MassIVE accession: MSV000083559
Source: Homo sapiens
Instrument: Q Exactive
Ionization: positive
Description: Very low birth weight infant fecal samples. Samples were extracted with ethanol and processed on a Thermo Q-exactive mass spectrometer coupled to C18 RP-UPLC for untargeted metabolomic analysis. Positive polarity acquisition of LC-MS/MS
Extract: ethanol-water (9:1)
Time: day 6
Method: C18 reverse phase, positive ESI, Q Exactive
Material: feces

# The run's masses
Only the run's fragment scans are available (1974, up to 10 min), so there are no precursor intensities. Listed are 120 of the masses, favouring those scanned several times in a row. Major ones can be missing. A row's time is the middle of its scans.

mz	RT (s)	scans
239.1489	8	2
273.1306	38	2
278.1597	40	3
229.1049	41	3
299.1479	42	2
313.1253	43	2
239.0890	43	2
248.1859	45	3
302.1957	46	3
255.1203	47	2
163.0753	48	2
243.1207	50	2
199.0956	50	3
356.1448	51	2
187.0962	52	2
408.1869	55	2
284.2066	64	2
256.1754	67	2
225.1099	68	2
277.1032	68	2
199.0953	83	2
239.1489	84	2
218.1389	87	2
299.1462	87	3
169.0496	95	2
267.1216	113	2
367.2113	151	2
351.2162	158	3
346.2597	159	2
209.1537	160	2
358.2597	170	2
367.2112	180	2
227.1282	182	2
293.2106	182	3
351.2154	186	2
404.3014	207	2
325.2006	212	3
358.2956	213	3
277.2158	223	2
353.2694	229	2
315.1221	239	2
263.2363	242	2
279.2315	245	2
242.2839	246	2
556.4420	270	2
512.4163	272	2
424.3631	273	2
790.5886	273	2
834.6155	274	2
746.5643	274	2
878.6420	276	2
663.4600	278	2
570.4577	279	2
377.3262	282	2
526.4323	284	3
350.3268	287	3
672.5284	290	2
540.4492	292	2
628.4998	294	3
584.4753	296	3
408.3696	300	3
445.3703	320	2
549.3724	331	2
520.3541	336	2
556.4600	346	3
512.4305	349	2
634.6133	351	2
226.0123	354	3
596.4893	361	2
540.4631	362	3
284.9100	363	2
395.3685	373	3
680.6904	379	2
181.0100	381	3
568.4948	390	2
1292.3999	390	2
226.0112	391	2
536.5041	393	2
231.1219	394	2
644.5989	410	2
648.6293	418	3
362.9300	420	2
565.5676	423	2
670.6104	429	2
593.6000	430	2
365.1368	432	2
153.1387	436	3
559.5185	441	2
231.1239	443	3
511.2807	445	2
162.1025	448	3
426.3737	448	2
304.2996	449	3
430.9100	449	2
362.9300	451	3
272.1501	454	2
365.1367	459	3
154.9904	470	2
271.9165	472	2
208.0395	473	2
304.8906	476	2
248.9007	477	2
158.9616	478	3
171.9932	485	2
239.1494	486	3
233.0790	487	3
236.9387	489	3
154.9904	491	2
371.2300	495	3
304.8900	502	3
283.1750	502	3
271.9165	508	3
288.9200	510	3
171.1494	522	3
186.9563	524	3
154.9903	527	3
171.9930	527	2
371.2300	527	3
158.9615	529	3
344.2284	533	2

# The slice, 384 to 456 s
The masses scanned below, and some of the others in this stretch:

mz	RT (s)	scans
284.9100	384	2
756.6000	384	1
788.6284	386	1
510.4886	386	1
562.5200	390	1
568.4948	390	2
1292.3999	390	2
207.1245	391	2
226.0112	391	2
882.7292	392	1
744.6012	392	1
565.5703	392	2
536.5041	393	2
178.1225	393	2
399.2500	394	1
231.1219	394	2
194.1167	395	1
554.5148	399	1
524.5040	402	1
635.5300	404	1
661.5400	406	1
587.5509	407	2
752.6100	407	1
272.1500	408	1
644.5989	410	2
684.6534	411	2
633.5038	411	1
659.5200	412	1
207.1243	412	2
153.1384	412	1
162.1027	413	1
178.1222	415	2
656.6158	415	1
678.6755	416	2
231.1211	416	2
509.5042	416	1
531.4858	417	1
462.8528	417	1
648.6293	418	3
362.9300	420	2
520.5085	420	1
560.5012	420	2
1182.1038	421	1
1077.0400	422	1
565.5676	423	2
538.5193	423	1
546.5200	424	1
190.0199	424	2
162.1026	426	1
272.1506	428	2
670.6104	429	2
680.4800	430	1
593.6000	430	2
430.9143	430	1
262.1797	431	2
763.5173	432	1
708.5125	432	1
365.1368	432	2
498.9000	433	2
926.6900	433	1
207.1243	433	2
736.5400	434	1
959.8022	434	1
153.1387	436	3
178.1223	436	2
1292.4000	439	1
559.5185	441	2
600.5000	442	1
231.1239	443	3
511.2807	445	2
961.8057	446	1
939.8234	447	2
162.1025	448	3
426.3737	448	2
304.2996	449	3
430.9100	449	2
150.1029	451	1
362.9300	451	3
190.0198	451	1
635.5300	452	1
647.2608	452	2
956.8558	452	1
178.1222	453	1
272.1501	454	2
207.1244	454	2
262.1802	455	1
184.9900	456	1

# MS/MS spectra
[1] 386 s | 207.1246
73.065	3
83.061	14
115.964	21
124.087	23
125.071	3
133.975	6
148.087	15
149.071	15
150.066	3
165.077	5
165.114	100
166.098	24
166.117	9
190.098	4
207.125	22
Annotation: Ion formula C10H15N4O+; adduct and structure open.
Peaks: 83.061: C4H7N2+ loss of C6H8N2O; 124.087: C6H10N3+ loss of C4H5NO; 148.087: C8H10N3+ loss of C2H5NO; 149.071: C8H9N2O+ loss of C2H6N2; 165.077: C7H9N4O+ loss of C3H6; 165.114: C8H13N4+ loss of C2H2O; 166.098: C8H12N3O+ loss of C2H3N; 207.125: C10H15N4O+ (precursor)

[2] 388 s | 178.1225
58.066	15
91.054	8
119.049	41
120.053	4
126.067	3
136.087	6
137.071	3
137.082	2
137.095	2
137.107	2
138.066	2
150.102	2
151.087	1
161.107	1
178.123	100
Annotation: Ion formula C11H16NO+; adduct and structure open.
Peaks: 58.066: C3H8N+ loss of C8H8O; 91.054: C7H7+ loss of C4H9NO; 119.049: C8H7O+ loss of C3H9N; 178.123: C11H16NO+ (precursor)
Chance of each structure for C11H16NO [M]+: (2-formylphenyl)methyl-trimethylazanium, C[N+](C)(C)Cc1ccccc1C=O (8%); (3-formylphenyl)methyl-trimethylazanium, C[N+](C)(C)Cc1cccc(C=O)c1 (5%); not listed (87%)

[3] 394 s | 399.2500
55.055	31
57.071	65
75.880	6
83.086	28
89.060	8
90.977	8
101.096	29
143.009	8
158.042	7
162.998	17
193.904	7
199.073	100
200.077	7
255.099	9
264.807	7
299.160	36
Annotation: [M+H]+, C18H39O7P, CCCCOCCOP(=O)(OCCOCCCC)OCCOCCCC, Tri(butoxyethyl)phosphate [level 2]. Belongs to Organic phosphoric acids and derivatives.
Peaks: 55.055: C4H7+; 57.071: C4H9+; 83.086: C6H11+; 101.096: C6H13O+; 199.073: C6H16O5P+; 299.160: C12H28O6P+ loss of C6H12O

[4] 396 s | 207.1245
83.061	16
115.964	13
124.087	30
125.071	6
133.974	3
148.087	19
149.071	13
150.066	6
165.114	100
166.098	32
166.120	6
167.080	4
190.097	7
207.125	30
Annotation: Ion formula C10H15N4O+; adduct and structure open.
Peaks: 83.061: C4H7N2+ loss of C6H8N2O; 124.087: C6H10N3+ loss of C4H5NO; 125.071: C6H9N2O+ loss of C4H6N2; 148.087: C8H10N3+ loss of C2H5NO; 149.071: C8H9N2O+ loss of C2H6N2; 150.066: C7H8N3O+ loss of C3H7N; 165.114: C8H13N4+ loss of C2H2O; 166.098: C8H12N3O+ loss of C2H3N; 190.097: C10H12N3O+ loss of NH3; 207.125: C10H15N4O+ (precursor)

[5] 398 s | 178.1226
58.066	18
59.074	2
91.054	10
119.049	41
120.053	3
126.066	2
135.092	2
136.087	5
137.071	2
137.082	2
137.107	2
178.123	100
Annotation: Ion formula C11H16NO+; adduct and structure open.
Peaks: 58.066: C3H8N+ loss of C8H8O; 91.054: C7H7+ loss of C4H9NO; 119.049: C8H7O+ loss of C3H9N; 178.123: C11H16NO+ (precursor)
Chance of each structure for C11H16NO [M]+: (2-formylphenyl)methyl-trimethylazanium, C[N+](C)(C)Cc1ccccc1C=O (8%); (3-formylphenyl)methyl-trimethylazanium, C[N+](C)(C)Cc1cccc(C=O)c1 (5%); not listed (87%)

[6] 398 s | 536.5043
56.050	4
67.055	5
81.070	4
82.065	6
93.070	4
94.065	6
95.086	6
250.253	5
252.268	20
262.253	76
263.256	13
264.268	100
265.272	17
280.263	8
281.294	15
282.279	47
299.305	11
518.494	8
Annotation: Fragments are those of a ceramide. Mass fits Cer 34:2;O2, C34H65NO3, as [M+H]+.
Peaks: 67.055: C5H7+; 81.070: C6H9+; 82.065: C5H8N+; 93.070: C7H9+; 94.065: C6H8N+; 95.086: C7H11+; 250.253: C17H32N+; 252.268: C17H34N+; 262.253: C18H32N+; 264.268: C18H34N+; 280.263: C18H34NO+; 282.279: C18H36NO+; 518.494: C34H64NO2+ loss of H2O

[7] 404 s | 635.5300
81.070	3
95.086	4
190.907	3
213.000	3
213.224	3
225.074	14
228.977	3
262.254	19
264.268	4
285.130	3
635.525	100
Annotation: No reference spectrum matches. No confident formula. Fragments with one fitting formula: 95.086 C7H11+, 81.070 C6H9+.

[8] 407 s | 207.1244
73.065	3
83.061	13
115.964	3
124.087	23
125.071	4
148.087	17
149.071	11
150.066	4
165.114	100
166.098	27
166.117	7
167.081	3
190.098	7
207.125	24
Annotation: C10H15N4O+; most likely C10H14N4O as [M+H]+. No structure assigned.
Peaks: 83.061: C4H7N2+ loss of C6H8N2O; 124.087: C6H10N3+ loss of C4H5NO; 125.071: C6H9N2O+ loss of C4H6N2; 148.087: C8H10N3+ loss of C2H5NO; 149.071: C8H9N2O+ loss of C2H6N2; 165.114: C8H13N4+ loss of C2H2O; 166.098: C8H12N3O+ loss of C2H3N; 190.098: C10H12N3O+ loss of NH3; 207.125: C10H15N4O+ (precursor)

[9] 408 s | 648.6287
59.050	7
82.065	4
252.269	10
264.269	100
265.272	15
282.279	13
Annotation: [M+H]+ of Cer 18:1;O2/24:1, C42H81NO3 (rule-based lipid annotation).
Peaks: 59.050: C3H7O+; 252.269: C17H34N+; 264.269: C18H34N+; 282.279: C18H36NO+

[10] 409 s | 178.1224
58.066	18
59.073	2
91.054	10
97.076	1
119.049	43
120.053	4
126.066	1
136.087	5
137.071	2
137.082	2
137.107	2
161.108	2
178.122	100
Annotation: Ion formula C11H16NO+; adduct and structure open.
Peaks: 58.066: C3H8N+ loss of C8H8O; 91.054: C7H7+ loss of C4H9NO; 119.049: C8H7O+ loss of C3H9N; 178.122: C11H16NO+ (precursor)
Chance of each structure for C11H16NO [M]+: (2-formylphenyl)methyl-trimethylazanium, C[N+](C)(C)Cc1ccccc1C=O (8%); (3-formylphenyl)methyl-trimethylazanium, C[N+](C)(C)Cc1cccc(C=O)c1 (5%); not listed (87%)

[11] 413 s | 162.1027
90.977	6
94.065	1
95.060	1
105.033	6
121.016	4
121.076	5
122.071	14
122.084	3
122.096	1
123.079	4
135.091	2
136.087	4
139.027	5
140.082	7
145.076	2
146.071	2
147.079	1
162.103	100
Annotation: Ion formula C9H12N3+; adduct and structure open.
Peaks: 94.065: C6H8N+ loss of C3H4N2; 95.060: C5H7N2+ loss of C4H5N; 121.076: C7H9N2+ loss of C2H3N; 122.071: C6H8N3+ loss of C3H4; 122.084: C7H10N2+•; 122.096: C8H12N+ loss of CN2; 123.079: C6H9N3+•; 135.091: C8H11N2+ loss of HCN; 136.087: C7H10N3+ loss of C2H2; 145.076: C9H9N2+ loss of NH3; 146.071: C8H8N3+ loss of CH4; 162.103: C9H12N3+ (precursor)

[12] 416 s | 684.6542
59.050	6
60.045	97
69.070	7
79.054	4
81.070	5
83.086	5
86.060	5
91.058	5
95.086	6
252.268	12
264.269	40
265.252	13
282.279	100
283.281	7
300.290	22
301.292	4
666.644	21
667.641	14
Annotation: C42H86NO5+; most likely C42H85NO5 as [M+H]+. No structure assigned. Class: Sphingolipids.
Peaks: 59.050: C3H7O+; 60.045: C2H6NO+; 69.070: C5H9+; 79.054: C6H7+; 81.070: C6H9+; 83.086: C6H11+; 86.060: C4H8NO+; 95.086: C7H11+; 252.268: C17H34N+; 264.269: C18H34N+; 265.252: C18H33O+; 282.279: C18H36NO+; 300.290: C18H38NO2+; 666.644: C42H84NO4+ loss of H2O

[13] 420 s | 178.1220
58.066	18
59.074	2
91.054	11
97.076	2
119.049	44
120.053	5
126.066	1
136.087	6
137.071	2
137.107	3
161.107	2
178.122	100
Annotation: Ion formula C11H16NO+; adduct and structure open.
Peaks: 58.066: C3H8N+ loss of C8H8O; 91.054: C7H7+ loss of C4H9NO; 119.049: C8H7O+ loss of C3H9N; 178.122: C11H16NO+ (precursor)
Chance of each structure for C11H16NO [M]+: (2-formylphenyl)methyl-trimethylazanium, C[N+](C)(C)Cc1ccccc1C=O (8%); (3-formylphenyl)methyl-trimethylazanium, C[N+](C)(C)Cc1cccc(C=O)c1 (5%); not listed (87%)

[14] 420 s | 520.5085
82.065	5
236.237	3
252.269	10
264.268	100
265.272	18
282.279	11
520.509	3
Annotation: Ion formula C34H66NO2+; adduct and structure open. Class: Sphingolipids.
Peaks: 82.065: C5H8N+; 252.269: C17H34N+; 264.268: C18H34N+; 282.279: C18H36NO+; 520.509: C34H66NO2+ (precursor)

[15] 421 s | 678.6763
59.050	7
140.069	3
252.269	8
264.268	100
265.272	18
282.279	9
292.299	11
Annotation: ceramide; Cer 18:1;O2/26:0; C44H87NO3; [M+H]+.
Peaks: 59.050: C3H7O+; 252.269: C17H34N+; 264.268: C18H34N+; 282.279: C18H36NO+; 292.299: C20H38N+

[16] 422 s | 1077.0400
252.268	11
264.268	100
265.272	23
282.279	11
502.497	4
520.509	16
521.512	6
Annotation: Best ion formula, uncertain: C68H135N2O6+. What was isolated is the M+1 isotope of that ion.

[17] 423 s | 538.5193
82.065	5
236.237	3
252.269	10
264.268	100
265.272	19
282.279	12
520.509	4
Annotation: Cer 18:1;O2/16:0, C34H67NO3, [M+H]+; ceramide by its class-specific fragments.
Peaks: 82.065: C5H8N+; 252.269: C17H34N+; 264.268: C18H34N+; 282.279: C18H36NO+; 520.509: C34H66NO2+ loss of H2O

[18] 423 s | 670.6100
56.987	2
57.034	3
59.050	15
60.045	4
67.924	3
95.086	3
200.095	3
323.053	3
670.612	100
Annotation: [M+Na]+ of Cer 42:2;O2, C42H81NO3. This ion alone may not settle the call.
Peaks: 57.034: C3H5O+; 59.050: C3H7O+; 60.045: C2H6NO+; 95.086: C7H11+; 670.612: C42H81NNaO3+ (precursor)

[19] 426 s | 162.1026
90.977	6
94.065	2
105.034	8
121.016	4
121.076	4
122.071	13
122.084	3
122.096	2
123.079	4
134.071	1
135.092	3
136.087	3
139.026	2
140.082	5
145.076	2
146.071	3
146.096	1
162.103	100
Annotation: Ion formula C9H12N3+; adduct and structure open.
Peaks: 94.065: C6H8N+ loss of C3H4N2; 121.076: C7H9N2+ loss of C2H3N; 122.071: C6H8N3+ loss of C3H4; 122.084: C7H10N2+•; 122.096: C8H12N+ loss of CN2; 123.079: C6H9N3+•; 134.071: C7H8N3+ loss of C2H4; 135.092: C8H11N2+ loss of HCN; 136.087: C7H10N3+ loss of C2H2; 145.076: C9H9N2+ loss of NH3; 146.071: C8H8N3+ loss of CH4; 162.103: C9H12N3+ (precursor)

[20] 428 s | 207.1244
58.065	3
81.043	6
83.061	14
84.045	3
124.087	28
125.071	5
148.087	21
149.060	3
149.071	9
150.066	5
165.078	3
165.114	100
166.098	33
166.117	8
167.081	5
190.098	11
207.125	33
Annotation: Ion formula C10H15N4O+; adduct and structure open.
Peaks: 83.061: C4H7N2+ loss of C6H8N2O; 124.087: C6H10N3+ loss of C4H5NO; 125.071: C6H9N2O+ loss of C4H6N2; 148.087: C8H10N3+ loss of C2H5NO; 149.071: C8H9N2O+ loss of C2H6N2; 150.066: C7H8N3O+ loss of C3H7N; 165.114: C8H13N4+ loss of C2H2O; 166.098: C8H12N3O+ loss of C2H3N; 190.098: C10H12N3O+ loss of NH3; 207.125: C10H15N4O+ (precursor)

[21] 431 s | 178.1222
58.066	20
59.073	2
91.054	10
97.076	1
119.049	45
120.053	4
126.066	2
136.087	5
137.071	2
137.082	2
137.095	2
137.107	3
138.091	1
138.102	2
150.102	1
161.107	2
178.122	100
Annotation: Ion formula C11H16NO+; adduct and structure open.
Peaks: 58.066: C3H8N+ loss of C8H8O; 91.054: C7H7+ loss of C4H9NO; 119.049: C8H7O+ loss of C3H9N; 178.122: C11H16NO+ (precursor)
Chance of each structure for C11H16NO [M]+: (2-formylphenyl)methyl-trimethylazanium, C[N+](C)(C)Cc1ccccc1C=O (8%); (3-formylphenyl)methyl-trimethylazanium, C[N+](C)(C)Cc1cccc(C=O)c1 (5%); not listed (87%)

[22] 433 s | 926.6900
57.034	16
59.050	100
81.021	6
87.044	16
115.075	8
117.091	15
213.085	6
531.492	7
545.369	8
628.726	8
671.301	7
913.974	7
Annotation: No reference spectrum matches. No confident formula. Fragments with one fitting formula: 117.091 C6H13O2+, 87.044 C4H7O2+, 59.050 C3H7O+, 57.034 C3H5O+.

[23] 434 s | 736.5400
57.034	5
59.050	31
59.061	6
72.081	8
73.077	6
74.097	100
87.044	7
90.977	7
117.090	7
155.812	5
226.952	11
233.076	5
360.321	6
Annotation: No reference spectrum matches. No confident formula. Fragments with one fitting formula: 87.044 C4H7O2+, 74.097 C4H12N+, 73.077 C3H9N2+, 72.081 C4H10N+, 59.061 C2H7N2+, 59.050 C3H7O+, 57.034 C3H5O+.

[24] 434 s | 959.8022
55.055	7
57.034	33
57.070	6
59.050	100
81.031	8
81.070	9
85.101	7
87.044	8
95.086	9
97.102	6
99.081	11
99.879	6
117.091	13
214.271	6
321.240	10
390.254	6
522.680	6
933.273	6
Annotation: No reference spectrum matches. No confident formula. Fragments with one fitting formula: 97.102 C7H13+, 95.086 C7H11+, 87.044 C4H7O2+, 85.101 C6H13+, 81.070 C6H9+, 59.050 C3H7O+, 57.070 C4H9+, 57.034 C3H5O+, 55.055 C4H7+.

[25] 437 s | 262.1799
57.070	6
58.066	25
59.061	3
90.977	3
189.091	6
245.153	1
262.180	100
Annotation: Ion formula C16H24NO2+; adduct and structure open.
Peaks: 57.070: C4H9+; 58.066: C3H8N+; 189.091: C12H13O2+ loss of C4H11N; 245.153: C16H21O2+ loss of NH3; 262.180: C16H24NO2+ (precursor)

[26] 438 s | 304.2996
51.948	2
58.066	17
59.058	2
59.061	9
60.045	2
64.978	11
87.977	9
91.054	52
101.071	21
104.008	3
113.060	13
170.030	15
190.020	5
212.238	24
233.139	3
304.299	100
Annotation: Benzododecinium, CCCCCCCCCCCC[N+](C)(C)Cc1ccccc1 or a close isomer (C21H38N, [M]+). Class: Benzene and substituted derivatives.
Peaks: 58.066: C3H8N+; 91.054: C7H7+; 212.238: C14H30N+ loss of C7H8; 304.299: C21H38N+ (precursor)

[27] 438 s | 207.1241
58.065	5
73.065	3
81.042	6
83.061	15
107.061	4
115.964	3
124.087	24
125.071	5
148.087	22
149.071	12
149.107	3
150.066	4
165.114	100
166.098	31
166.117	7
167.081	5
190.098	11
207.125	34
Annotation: Ion formula C10H15N4O+; adduct and structure open.
Peaks: 58.065: C3H8N+ loss of C7H7N3O; 83.061: C4H7N2+ loss of C6H8N2O; 124.087: C6H10N3+ loss of C4H5NO; 125.071: C6H9N2O+ loss of C4H6N2; 148.087: C8H10N3+ loss of C2H5NO; 149.071: C8H9N2O+ loss of C2H6N2; 165.114: C8H13N4+ loss of C2H2O; 166.098: C8H12N3O+ loss of C2H3N; 190.098: C10H12N3O+ loss of NH3; 207.125: C10H15N4O+ (precursor)

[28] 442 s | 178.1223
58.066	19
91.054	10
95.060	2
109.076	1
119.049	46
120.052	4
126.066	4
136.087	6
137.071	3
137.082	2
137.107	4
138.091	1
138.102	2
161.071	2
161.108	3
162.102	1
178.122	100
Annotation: Ion formula C11H16NO+; adduct and structure open.
Peaks: 58.066: C3H8N+ loss of C8H8O; 91.054: C7H7+ loss of C4H9NO; 119.049: C8H7O+ loss of C3H9N; 178.122: C11H16NO+ (precursor)
Chance of each structure for C11H16NO [M]+: (2-formylphenyl)methyl-trimethylazanium, C[N+](C)(C)Cc1ccccc1C=O (8%); (3-formylphenyl)methyl-trimethylazanium, C[N+](C)(C)Cc1cccc(C=O)c1 (5%); not listed (87%)

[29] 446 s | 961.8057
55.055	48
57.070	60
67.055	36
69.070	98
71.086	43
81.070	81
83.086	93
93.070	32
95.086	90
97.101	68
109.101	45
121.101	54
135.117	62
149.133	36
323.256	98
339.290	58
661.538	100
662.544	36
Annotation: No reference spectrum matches. No confident formula. Fragments with one fitting formula: 149.133 C11H17+, 135.117 C10H15+, 121.101 C9H13+, 109.101 C8H13+, 97.101 C7H13+, 95.086 C7H11+, 93.070 C7H9+, 83.086 C6H11+, 81.070 C6H9+, 71.086 C5H11+, 69.070 C5H9+, 67.055 C5H7+, 57.070 C4H9+, 55.055 C4H7+.

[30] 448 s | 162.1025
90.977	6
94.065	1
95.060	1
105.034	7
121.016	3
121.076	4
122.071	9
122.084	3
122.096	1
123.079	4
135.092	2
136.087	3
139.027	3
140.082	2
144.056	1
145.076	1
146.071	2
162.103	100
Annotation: Ion formula C9H12N3+; adduct and structure open.
Peaks: 94.065: C6H8N+ loss of C3H4N2; 95.060: C5H7N2+ loss of C4H5N; 121.076: C7H9N2+ loss of C2H3N; 122.071: C6H8N3+ loss of C3H4; 122.084: C7H10N2+•; 122.096: C8H12N+ loss of CN2; 123.079: C6H9N3+•; 135.092: C8H11N2+ loss of HCN; 136.087: C7H10N3+ loss of C2H2; 145.076: C9H9N2+ loss of NH3; 146.071: C8H8N3+ loss of CH4; 162.103: C9H12N3+ (precursor)

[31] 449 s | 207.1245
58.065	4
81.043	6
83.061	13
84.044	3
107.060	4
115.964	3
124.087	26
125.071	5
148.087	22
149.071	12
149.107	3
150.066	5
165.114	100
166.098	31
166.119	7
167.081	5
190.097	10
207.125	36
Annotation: Ion formula C10H15N4O+; adduct and structure open.
Peaks: 58.065: C3H8N+ loss of C7H7N3O; 83.061: C4H7N2+ loss of C6H8N2O; 107.060: C6H7N2+ loss of C4H8N2O; 124.087: C6H10N3+ loss of C4H5NO; 125.071: C6H9N2O+ loss of C4H6N2; 148.087: C8H10N3+ loss of C2H5NO; 149.071: C8H9N2O+ loss of C2H6N2; 150.066: C7H8N3O+ loss of C3H7N; 165.114: C8H13N4+ loss of C2H2O; 166.098: C8H12N3O+ loss of C2H3N; 190.097: C10H12N3O+ loss of NH3; 207.125: C10H15N4O+ (precursor)

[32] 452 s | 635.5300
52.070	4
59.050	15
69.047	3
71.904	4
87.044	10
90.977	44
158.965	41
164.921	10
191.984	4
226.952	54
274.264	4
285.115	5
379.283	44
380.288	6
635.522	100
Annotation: Likely inorganic or metal-containing ion.

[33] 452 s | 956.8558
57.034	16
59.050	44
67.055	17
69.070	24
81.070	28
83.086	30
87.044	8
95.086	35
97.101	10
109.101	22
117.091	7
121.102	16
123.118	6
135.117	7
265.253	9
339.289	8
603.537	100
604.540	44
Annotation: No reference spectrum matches. No confident formula. Fragments with one fitting formula: 135.117 C10H15+, 123.118 C9H15+, 121.102 C9H13+, 117.091 C6H13O2+, 109.101 C8H13+, 97.101 C7H13+, 95.086 C7H11+, 87.044 C4H7O2+, 83.086 C6H11+, 81.070 C6H9+, 69.070 C5H9+, 67.055 C5H7+, 59.050 C3H7O+, 57.034 C3H5O+.

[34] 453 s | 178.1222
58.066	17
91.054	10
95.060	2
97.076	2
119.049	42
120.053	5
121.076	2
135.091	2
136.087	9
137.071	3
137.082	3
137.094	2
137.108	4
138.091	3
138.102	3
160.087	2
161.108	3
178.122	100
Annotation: Ion formula C11H16NO+; adduct and structure open.
Peaks: 58.066: C3H8N+ loss of C8H8O; 91.054: C7H7+ loss of C4H9NO; 119.049: C8H7O+ loss of C3H9N; 138.091: C8H12NO+ loss of C3H4; 178.122: C11H16NO+ (precursor)
Chance of each structure for C11H16NO [M]+: (2-formylphenyl)methyl-trimethylazanium, C[N+](C)(C)Cc1ccccc1C=O (8%); (3-formylphenyl)methyl-trimethylazanium, C[N+](C)(C)Cc1cccc(C=O)c1 (5%); not listed (87%)

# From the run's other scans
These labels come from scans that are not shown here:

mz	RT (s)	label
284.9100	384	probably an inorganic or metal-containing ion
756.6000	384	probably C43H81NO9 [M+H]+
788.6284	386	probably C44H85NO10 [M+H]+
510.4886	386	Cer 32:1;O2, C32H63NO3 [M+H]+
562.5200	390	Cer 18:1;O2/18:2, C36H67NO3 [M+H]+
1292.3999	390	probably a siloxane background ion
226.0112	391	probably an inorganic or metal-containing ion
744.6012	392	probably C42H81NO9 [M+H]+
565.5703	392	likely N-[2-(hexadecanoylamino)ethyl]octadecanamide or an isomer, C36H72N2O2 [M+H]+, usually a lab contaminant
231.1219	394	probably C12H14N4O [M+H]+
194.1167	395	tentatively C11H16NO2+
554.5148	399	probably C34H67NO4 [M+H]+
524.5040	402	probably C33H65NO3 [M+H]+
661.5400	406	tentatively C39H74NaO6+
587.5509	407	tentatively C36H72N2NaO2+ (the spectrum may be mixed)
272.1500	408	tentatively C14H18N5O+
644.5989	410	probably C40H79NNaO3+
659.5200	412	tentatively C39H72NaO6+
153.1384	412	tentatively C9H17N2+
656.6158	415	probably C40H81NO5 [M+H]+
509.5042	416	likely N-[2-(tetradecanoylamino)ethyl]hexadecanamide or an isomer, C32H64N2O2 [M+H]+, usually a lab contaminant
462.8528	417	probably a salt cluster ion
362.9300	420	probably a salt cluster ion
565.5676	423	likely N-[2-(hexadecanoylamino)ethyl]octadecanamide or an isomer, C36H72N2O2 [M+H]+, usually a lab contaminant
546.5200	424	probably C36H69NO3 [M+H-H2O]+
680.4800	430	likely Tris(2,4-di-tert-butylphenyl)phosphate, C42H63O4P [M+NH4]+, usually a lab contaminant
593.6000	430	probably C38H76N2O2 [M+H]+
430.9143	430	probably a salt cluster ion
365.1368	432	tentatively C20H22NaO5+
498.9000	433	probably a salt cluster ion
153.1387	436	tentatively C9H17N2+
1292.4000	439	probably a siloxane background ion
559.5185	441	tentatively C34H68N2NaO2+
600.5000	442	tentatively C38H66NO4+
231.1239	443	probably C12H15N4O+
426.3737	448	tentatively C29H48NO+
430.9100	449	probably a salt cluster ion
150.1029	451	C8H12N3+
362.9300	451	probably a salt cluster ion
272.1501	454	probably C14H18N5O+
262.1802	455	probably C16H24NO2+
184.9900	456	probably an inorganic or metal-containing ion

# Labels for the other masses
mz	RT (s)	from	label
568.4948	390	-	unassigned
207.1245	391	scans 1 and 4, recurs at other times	C10H15N4O+ (perhaps background, or a peak's tail)
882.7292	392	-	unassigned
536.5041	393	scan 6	Cer 34:2;O2, C34H65NO3 [M+H]+
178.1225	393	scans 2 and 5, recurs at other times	C11H16NO+ (perhaps background, or a peak's tail)
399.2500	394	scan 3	putatively Tri(butoxyethyl)phosphate, C18H39O7P [M+H]+, usually a lab contaminant
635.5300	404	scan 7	unassigned
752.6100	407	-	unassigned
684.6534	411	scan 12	probably C42H85NO5 [M+H]+
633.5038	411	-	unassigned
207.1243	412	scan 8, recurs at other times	probably C10H14N4O [M+H]+ (perhaps background, or a peak's tail)
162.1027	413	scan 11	C9H12N3+
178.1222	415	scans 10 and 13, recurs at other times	C11H16NO+ (perhaps background, or a peak's tail)
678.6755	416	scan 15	Cer 18:1;O2/26:0, C44H87NO3 [M+H]+
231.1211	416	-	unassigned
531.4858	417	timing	probably [M+Na]+ of the molecule that gives 509.5042 (C32H64N2O2), usually a lab contaminant
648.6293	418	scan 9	Cer 18:1;O2/24:1, C42H81NO3 [M+H]+
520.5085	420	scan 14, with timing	probably [M+H-H2O]+ of the molecule that gives 538.5193 (Cer 18:1;O2/16:0)
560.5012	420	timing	probably [M+Na]+ of the molecule that gives 538.5193 (Cer 18:1;O2/16:0)
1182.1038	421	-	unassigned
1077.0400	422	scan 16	perhaps an isotope peak of C68H135N2O6+
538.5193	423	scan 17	Cer 18:1;O2/16:0, C34H67NO3 [M+H]+
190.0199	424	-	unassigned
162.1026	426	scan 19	C9H12N3+
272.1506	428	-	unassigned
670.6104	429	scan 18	likely Cer 42:2;O2, C42H81NO3 [M+Na]+
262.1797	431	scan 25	C16H24NO2+
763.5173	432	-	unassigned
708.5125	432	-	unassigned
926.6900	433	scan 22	unassigned
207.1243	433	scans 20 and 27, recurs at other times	C10H15N4O+ (perhaps background, or a peak's tail)
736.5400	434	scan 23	unassigned
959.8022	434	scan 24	unassigned
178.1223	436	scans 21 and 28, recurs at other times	C11H16NO+ (perhaps background, or a peak's tail)
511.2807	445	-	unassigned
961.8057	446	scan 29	unassigned
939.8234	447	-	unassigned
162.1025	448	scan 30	C9H12N3+
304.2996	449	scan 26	Benzododecinium or an isomer, C21H38N [M]+, usually a lab contaminant
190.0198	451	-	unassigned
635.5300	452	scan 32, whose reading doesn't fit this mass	unassigned
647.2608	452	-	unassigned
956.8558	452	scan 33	unassigned
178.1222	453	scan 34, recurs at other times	C11H16NO+ (perhaps background, or a peak's tail)
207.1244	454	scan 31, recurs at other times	C10H15N4O+ (perhaps background, or a peak's tail)

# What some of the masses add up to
- At 416 s, 2 masses probably come from one molecule, likely N-[2-(tetradecanoylamino)ethyl]hexadecanamide or an isomer (C32H64N2O2), usually a lab contaminant: 509.5042 [M+H]+ and 531.4858 [M+Na]+.
- At 423 s, 3 masses probably come from one molecule, Cer 18:1;O2/16:0 (C34H67NO3): 538.5193 [M+H]+, 560.5012 [M+Na]+ and 520.5085 [M+H-H2O]+.